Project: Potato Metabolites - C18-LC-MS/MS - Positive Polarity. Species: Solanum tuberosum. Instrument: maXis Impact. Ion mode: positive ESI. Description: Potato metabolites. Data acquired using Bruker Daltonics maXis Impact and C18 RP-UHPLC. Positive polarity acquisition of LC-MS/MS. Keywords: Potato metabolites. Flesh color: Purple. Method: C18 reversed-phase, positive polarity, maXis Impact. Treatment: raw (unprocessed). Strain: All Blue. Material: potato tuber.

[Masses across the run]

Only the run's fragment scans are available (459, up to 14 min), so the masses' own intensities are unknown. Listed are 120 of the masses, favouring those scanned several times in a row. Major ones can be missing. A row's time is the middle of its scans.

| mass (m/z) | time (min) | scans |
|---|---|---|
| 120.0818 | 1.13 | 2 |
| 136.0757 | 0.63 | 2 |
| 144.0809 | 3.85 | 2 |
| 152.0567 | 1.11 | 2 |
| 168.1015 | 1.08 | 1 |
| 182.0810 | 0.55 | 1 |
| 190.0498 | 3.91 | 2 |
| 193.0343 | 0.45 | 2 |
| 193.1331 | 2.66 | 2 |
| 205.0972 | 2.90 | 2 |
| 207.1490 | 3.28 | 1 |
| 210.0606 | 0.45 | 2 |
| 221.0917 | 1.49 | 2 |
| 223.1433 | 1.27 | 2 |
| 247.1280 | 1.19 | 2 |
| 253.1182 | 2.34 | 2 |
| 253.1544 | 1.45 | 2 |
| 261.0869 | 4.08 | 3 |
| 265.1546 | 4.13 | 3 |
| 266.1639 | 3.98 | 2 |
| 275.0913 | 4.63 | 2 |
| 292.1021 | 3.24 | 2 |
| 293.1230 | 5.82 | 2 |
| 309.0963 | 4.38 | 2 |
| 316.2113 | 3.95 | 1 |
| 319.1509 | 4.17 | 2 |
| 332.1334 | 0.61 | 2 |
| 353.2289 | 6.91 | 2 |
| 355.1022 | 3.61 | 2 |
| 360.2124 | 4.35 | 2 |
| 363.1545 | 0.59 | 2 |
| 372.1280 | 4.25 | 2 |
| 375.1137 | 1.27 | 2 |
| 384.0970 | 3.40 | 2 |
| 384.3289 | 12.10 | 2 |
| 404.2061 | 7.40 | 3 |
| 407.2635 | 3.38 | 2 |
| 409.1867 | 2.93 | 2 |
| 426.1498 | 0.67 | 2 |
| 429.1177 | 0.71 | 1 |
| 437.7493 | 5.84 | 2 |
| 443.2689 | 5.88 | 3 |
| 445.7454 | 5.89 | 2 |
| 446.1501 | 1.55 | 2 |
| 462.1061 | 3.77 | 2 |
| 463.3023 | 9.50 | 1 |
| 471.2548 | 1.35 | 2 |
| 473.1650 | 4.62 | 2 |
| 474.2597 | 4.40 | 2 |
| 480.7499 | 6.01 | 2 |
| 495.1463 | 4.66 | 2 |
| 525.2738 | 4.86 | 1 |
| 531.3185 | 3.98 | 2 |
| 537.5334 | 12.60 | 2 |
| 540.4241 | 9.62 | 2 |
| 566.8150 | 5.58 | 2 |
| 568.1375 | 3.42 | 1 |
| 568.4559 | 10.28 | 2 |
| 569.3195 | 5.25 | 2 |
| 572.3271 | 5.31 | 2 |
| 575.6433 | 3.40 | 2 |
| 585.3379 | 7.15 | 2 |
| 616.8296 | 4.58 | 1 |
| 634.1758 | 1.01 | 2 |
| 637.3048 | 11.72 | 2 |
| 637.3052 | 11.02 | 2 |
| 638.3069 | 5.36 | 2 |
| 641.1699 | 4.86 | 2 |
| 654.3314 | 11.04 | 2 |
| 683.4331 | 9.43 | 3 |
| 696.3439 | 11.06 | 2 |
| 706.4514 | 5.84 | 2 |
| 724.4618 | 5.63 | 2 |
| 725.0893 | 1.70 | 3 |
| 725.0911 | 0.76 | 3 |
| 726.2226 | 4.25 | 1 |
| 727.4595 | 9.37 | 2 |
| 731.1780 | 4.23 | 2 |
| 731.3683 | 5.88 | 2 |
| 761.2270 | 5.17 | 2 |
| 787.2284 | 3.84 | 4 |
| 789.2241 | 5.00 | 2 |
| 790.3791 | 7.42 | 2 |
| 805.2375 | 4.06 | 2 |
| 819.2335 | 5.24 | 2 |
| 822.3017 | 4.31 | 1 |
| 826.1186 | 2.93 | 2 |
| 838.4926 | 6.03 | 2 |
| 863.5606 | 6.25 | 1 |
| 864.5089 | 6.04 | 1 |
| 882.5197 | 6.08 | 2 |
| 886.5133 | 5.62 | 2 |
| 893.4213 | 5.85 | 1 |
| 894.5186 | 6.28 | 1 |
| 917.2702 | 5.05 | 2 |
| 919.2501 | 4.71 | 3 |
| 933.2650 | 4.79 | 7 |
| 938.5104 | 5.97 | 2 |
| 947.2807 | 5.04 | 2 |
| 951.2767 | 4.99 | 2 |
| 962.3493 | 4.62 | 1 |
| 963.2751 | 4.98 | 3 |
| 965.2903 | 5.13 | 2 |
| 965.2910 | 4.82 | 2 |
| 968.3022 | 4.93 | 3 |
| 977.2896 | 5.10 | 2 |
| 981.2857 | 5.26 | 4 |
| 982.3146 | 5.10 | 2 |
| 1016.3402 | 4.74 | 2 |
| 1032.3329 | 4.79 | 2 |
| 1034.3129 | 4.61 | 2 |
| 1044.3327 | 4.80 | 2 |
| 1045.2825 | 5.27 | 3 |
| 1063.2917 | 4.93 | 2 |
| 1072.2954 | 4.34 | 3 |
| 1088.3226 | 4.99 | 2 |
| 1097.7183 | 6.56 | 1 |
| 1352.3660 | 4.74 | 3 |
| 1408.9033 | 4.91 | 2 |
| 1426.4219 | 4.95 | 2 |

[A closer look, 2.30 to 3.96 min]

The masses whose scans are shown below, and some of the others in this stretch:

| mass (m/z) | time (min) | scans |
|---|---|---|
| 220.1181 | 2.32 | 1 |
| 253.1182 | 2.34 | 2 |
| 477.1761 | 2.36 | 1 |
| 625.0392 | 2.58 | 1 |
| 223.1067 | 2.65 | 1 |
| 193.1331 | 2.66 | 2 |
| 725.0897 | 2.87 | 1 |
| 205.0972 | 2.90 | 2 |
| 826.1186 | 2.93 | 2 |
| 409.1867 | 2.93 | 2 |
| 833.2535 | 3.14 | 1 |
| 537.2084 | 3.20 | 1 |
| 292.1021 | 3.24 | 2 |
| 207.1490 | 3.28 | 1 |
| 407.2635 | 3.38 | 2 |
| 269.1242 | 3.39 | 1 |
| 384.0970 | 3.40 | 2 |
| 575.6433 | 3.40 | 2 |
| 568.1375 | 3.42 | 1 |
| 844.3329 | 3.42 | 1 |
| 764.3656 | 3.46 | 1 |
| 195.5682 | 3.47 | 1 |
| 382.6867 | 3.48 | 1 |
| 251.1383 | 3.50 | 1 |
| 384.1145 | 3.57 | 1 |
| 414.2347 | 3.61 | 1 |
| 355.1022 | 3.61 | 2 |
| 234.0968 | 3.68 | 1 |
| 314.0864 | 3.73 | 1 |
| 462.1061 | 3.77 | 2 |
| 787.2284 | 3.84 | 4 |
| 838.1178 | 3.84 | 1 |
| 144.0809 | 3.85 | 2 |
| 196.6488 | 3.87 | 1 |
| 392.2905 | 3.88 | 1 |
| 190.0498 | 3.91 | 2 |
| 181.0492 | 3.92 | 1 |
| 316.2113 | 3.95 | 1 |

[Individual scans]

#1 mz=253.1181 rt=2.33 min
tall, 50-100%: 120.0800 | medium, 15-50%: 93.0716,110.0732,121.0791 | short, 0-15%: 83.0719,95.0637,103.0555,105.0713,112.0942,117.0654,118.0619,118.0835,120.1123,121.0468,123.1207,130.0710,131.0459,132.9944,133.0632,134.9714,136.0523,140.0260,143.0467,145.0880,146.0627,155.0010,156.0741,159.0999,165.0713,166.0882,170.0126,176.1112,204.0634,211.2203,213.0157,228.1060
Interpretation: Ion C12H17N2O4+, likely [M+H]+ of C12H16N2O4; structure open. Likely class: Carboxylic acids and derivatives.
Peak assignments:
  131.0459 C4H7N2O3+
  120.0800 C8H10N+
  117.0654 C4H9N2O2+

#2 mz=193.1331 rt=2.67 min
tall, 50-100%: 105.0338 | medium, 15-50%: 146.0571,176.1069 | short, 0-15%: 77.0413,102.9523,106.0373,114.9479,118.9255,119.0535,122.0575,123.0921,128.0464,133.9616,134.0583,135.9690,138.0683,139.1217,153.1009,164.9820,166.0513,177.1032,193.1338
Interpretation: Ion C11H17N2O+, likely [M+H]+ of C11H16N2O; structure open.
Possible structures for C11H16N2O [M+H]+ (probability):
  0.13 Aminobutyl benzamide, NCCCCNC(=O)c1ccccc1
  0.06 N-(1-aminobutan-2-yl)benzamide, CCC(CN)NC(=O)c1ccccc1
  0.81 not listed
Peak assignments:
  193.1338 C11H17N2O+ precursor
  176.1069 C11H14NO+
  123.0921 C7H11N2+
  105.0338 C7H5O+

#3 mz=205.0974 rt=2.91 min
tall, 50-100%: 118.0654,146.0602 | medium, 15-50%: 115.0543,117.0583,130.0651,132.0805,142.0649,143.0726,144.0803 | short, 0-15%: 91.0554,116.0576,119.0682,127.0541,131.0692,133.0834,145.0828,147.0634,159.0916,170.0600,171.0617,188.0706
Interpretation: C11H12N2O2, seen as [M+H]+. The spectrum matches Tryptophan, NC(Cc1c[nH]c2ccccc12)C(=O)O (MSI level 2).
Peak assignments:
  188.0706 C11H10NO2+
  170.0600 C11H8NO+
  159.0916 C10H11N2+ tryptophan immonium
  146.0602 C9H8NO+
  144.0803 C10H10N+
  143.0726 C10H9N+•
  142.0649 C10H8N+
  132.0805 C9H10N+ from *Cc1c[nH]c2ccccc12
  130.0651 C9H8N+ indolylmethyl (quinolinium)
  127.0541 C10H7+
  118.0654 C8H8N+ from *c1c[nH]c2ccccc12
  115.0543 C9H7+

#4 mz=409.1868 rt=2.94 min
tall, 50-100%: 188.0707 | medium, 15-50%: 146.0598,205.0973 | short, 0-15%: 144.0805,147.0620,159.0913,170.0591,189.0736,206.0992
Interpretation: Composition C22H25N4O4+; not identified further. Likely class: Indoles and derivatives.
Peak assignments:
  205.0973 C11H13N2O2+
  188.0707 C11H10NO2+
  159.0913 C10H11N2+
  146.0598 C9H8NO+
  144.0805 C10H10N+

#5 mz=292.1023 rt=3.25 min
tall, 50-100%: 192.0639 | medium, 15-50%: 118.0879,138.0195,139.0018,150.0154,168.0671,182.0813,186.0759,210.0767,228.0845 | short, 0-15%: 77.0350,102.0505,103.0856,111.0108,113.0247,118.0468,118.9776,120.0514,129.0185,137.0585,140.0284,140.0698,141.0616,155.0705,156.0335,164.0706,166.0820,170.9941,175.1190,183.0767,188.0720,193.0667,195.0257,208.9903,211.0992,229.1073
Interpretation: Best ion formula, uncertain: C11H18NO8+.

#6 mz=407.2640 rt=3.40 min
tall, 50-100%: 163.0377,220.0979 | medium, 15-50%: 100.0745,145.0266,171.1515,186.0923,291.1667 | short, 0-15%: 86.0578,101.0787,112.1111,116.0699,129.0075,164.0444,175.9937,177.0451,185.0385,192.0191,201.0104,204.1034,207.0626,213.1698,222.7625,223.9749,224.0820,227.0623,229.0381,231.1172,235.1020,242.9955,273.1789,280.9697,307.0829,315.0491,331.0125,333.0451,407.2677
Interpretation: Ion C21H35N4O4+, likely [M+H]+ of C21H34N4O4; structure open. This scan alone may not settle the call.
Peak assignments:
  407.2677 C21H35N4O4+ precursor
  231.1172 C18H15+
  213.1698 C10H21N4O+
  164.0444 C7H6N3O2+
  163.0377 C7H5N3O2+•
  116.0699 C5H10NO2+
  112.1111 C7H14N+

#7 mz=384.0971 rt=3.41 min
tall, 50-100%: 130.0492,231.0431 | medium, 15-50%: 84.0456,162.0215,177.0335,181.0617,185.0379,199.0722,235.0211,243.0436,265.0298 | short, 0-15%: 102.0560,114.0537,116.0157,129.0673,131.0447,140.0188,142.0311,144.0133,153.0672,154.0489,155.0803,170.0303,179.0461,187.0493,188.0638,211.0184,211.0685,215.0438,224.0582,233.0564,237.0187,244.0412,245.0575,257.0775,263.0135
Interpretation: Low-mass fragments fit 130.0492 C5H8NO3+. No confident formula. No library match.

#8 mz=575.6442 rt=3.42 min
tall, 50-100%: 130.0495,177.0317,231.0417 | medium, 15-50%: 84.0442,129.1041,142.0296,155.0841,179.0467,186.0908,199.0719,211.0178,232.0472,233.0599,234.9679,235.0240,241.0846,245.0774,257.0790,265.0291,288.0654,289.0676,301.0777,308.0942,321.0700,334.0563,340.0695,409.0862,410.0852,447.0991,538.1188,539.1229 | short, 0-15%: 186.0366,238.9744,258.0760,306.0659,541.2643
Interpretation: Low-mass fragments fit 130.0495 C5H8NO3+, 84.0442 C4H6NO+. No confident formula. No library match.

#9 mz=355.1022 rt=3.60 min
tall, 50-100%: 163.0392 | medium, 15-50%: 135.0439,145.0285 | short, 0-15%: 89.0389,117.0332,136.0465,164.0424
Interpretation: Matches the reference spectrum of Chlorogenic Acid. Formula C16H18O9, ion [M+H]+, structure O=C(C=Cc1ccc(O)c(O)c1)OC1CC(O)(C(=O)O)CC(O)C1O. The isomer Cryptochlorogenic acid (O=C(C=Cc1ccc(O)c(O)c1)OC1C(O)CC(O)(C(=O)O)CC1O) fits about as well.
Peak assignments:
  163.0392 C9H7O3+
  145.0285 C9H5O2+
  135.0439 C8H7O2+
  117.0332 C8H5O+
  89.0389 C7H5+

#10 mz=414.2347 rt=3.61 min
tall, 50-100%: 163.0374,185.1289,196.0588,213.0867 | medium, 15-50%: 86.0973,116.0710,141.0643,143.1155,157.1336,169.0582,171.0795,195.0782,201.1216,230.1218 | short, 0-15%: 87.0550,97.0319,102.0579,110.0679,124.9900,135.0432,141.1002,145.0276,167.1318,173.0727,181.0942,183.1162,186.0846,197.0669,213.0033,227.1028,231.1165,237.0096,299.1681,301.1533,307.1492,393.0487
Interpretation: Ion C18H32N5O6+, likely [M+H]+ of C18H31N5O6; structure open.
Possible structures for C18H31N5O6 [M+H]+ (probability):
  0.07 CC(C)CC(N)C(=O)NC(C)C(=O)NC(CC(N)=O)C(=O)N1CCCC1C(=O)O (in silico)
  0.05 CCC(C)C(N)C(=O)NC(C)C(=O)NC(CC(N)=O)C(=O)N1CCCC1C(=O)O (in silico)
  0.88 not listed
Peak assignments:
  227.1028 C10H15N2O4+
  213.0867 C9H13N2O4+
  197.0669 C7H9N4O3+
  196.0588 C7H8N4O3+•
  195.0782 C12H9N3+•
  185.1289 C9H17N2O2+
  183.1162 C14H15+
  171.0795 C12H11O+
  163.0374 C7H5N3O2+•
  157.1336 C8H17N2O+
  145.0276 C9H5O2+
  135.0432 C8H7O2+
  116.0710 C5H10NO2+
  87.0550 C3H7N2O+
  86.0973 C5H12N+

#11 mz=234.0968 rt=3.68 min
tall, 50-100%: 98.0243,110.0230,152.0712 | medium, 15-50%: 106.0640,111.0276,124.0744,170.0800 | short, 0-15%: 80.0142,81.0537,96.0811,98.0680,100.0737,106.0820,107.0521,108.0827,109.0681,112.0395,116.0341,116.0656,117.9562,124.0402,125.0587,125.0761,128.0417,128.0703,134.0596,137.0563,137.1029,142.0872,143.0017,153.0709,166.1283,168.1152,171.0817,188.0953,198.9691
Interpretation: Composition C9H16NO6+; not identified further.
Peak assignments:
  152.0712 C8H10NO2+
  134.0596 C8H8NO+
  128.0703 C6H10NO2+
  125.0587 C7H9O2+
  116.0341 C4H6NO3+
  112.0395 C5H6NO2+
  110.0230 C5H4NO2+
  98.0243 C4H4NO2+
  96.0811 C6H10N+

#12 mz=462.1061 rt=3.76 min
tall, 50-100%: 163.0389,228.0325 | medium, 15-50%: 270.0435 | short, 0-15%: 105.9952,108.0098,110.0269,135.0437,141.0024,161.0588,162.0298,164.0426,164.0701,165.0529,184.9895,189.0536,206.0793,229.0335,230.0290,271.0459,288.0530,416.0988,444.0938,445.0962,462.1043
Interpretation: Ion C18H24NO11S+, likely [M+H]+ of C18H23NO11S; structure open.
Peak assignments:
  462.1043 C18H24NO11S+ precursor
  444.0938 C18H22NO10S+
  288.0530 C11H14NO6S+
  270.0435 C11H12NO5S+
  230.0290 C8H8NO7+
  228.0325 C9H10NO4S+
  189.0536 C11H9O3+
  164.0701 C9H10NO2+
  163.0389 C9H7O3+
  110.0269 C2H8NO2S+
  105.9952 C2H4NO2S+

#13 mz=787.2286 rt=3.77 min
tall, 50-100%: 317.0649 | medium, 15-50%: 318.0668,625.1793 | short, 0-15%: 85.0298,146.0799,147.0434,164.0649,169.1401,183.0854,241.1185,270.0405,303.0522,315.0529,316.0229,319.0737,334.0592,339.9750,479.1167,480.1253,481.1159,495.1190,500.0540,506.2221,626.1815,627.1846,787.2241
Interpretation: Composition C34H43O21+; not identified further.
Possible structures (probability):
  0.12 COc1cc(-c2oc3cc(OC4OC(COC5OC(C)C(O)C(O)C5O)C(O)C(O)C4O)cc(O)c3c(=O)c2OC2OC(CO)C(O)C(O)C2O)ccc1O as [M+H]+
  0.08 COc1cc(-c2oc3cc(OC4OC(CO)C(O)C(O)C4O)cc(O)c3c(=O)c2OC2OC(COC3OC(C)C(O)C(O)C3O)C(O)C(O)C2O)ccc1O as [M+H]+
  0.07 COc1ccc(-c2oc3cc(OC4OC(CO)C(O)C(O)C4O)cc(O)c3c(=O)c2OC2OC(COC3OC(C)C(O)C(O)C3O)C(O)C(O)C2O)cc1O as [M+H]+
  0.07 COc1cc(-c2[o+]c3cc(O)cc(OC4OC(CO)C(O)C(O)C4O)c3cc2OC2OC(COC3OC(C)C(O)C(O)C3O)C(O)C(O)C2O)cc(O)c1O as [M]+
  0.66 not listed
Peak assignments:
  787.2241 C34H43O21+ precursor
  479.1167 C22H23O12+
  317.0649 C16H13O7+

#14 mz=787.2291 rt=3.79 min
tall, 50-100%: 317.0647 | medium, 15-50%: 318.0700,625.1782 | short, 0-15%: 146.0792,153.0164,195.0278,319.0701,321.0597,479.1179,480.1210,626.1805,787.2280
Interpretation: Composition C34H43O21+; not identified further.
Possible structures (probability):
  0.12 COc1cc(-c2oc3cc(OC4OC(COC5OC(C)C(O)C(O)C5O)C(O)C(O)C4O)cc(O)c3c(=O)c2OC2OC(CO)C(O)C(O)C2O)ccc1O as [M+H]+
  0.08 COc1cc(-c2oc3cc(OC4OC(CO)C(O)C(O)C4O)cc(O)c3c(=O)c2OC2OC(COC3OC(C)C(O)C(O)C3O)C(O)C(O)C2O)ccc1O as [M+H]+
  0.07 COc1ccc(-c2oc3cc(OC4OC(CO)C(O)C(O)C4O)cc(O)c3c(=O)c2OC2OC(COC3OC(C)C(O)C(O)C3O)C(O)C(O)C2O)cc1O as [M+H]+
  0.07 COc1cc(-c2[o+]c3cc(O)cc(OC4OC(CO)C(O)C(O)C4O)c3cc2OC2OC(COC3OC(C)C(O)C(O)C3O)C(O)C(O)C2O)cc(O)c1O as [M]+
  0.66 not listed
Peak assignments:
  787.2280 C34H43O21+ precursor
  625.1782 C28H33O16+
  479.1179 C22H23O12+
  321.0597 C15H13O8+
  317.0647 C16H13O7+

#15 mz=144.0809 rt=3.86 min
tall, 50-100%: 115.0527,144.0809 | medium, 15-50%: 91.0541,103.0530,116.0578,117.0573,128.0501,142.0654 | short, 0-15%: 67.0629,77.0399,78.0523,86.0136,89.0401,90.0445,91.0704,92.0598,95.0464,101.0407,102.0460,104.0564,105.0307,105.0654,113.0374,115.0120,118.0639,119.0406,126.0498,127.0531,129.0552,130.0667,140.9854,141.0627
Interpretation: Composition C10H10N+; not identified further. This scan alone may not settle the call.

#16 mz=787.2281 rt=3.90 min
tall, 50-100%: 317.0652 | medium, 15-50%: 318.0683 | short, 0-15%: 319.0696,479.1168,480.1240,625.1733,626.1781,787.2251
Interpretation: Composition C34H43O21+; not identified further.
Possible structures (probability):
  0.12 COc1cc(-c2oc3cc(OC4OC(COC5OC(C)C(O)C(O)C5O)C(O)C(O)C4O)cc(O)c3c(=O)c2OC2OC(CO)C(O)C(O)C2O)ccc1O as [M+H]+
  0.08 COc1cc(-c2oc3cc(OC4OC(CO)C(O)C(O)C4O)cc(O)c3c(=O)c2OC2OC(COC3OC(C)C(O)C(O)C3O)C(O)C(O)C2O)ccc1O as [M+H]+
  0.07 COc1ccc(-c2oc3cc(OC4OC(CO)C(O)C(O)C4O)cc(O)c3c(=O)c2OC2OC(COC3OC(C)C(O)C(O)C3O)C(O)C(O)C2O)cc1O as [M+H]+
  0.07 COc1cc(-c2[o+]c3cc(O)cc(OC4OC(CO)C(O)C(O)C4O)c3cc2OC2OC(COC3OC(C)C(O)C(O)C3O)C(O)C(O)C2O)cc(O)c1O as [M]+
  0.66 not listed
Peak assignments:
  787.2251 C34H43O21+ precursor
  625.1733 C28H33O16+
  479.1168 C22H23O12+
  317.0652 C16H13O7+

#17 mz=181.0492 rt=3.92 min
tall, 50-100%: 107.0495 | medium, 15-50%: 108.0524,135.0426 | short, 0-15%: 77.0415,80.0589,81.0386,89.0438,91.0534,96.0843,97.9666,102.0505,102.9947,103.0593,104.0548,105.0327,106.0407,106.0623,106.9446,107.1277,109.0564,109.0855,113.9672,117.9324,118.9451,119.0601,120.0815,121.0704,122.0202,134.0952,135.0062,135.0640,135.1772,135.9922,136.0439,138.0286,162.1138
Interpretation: Composition C9H9O4+; not identified further.

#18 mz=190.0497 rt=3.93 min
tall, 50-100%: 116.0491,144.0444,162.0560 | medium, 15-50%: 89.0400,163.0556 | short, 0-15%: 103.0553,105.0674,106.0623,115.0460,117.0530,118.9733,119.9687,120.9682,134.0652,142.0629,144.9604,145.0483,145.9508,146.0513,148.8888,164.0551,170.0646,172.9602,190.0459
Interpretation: Composition C10H8NO3+; not identified further. This scan alone may not settle the call.

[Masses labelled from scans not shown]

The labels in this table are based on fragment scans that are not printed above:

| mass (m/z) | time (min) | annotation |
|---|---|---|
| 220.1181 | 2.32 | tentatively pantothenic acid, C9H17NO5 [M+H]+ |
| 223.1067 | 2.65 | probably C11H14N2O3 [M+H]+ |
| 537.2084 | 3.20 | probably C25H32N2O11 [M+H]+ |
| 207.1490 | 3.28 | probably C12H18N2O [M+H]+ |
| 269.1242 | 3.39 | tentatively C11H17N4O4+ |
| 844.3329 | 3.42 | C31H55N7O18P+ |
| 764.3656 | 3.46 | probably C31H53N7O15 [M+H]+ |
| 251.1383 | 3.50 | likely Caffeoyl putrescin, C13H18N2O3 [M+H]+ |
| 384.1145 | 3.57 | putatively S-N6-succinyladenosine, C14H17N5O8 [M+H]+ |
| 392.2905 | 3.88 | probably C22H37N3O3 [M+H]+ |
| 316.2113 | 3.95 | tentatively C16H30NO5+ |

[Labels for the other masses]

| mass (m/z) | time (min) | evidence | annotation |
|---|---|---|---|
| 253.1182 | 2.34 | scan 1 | probably C12H16N2O4 [M+H]+ |
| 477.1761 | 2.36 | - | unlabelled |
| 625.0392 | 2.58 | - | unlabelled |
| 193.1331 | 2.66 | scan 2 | probably C11H16N2O [M+H]+ |
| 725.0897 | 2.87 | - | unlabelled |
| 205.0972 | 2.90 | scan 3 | putatively Tryptophan, C11H12N2O2 [M+H]+ |
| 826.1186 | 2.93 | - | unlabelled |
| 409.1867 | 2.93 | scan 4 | C22H25N4O4+ |
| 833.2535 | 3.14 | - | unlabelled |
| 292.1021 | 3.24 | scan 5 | tentatively C11H18NO8+ |
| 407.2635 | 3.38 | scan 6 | probably C21H34N4O4 [M+H]+ |
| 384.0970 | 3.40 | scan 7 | unlabelled |
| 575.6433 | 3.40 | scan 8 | unlabelled |
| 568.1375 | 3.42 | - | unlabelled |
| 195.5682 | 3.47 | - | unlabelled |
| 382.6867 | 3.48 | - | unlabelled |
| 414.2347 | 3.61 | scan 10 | probably C18H31N5O6 [M+H]+ |
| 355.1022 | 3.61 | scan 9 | putatively Chlorogenic Acid or an isomer, C16H18O9 [M+H]+ |
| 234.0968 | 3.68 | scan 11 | C9H16NO6+ |
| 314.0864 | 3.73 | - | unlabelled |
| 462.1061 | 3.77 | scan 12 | probably C18H23NO11S [M+H]+ |
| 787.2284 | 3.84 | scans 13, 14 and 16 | C34H43O21+ |
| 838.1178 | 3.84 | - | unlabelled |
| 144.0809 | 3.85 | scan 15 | probably C10H10N+ |
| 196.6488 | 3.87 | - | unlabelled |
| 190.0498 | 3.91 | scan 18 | probably C10H8NO3+ |
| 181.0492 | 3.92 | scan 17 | probably C9H9O4+ |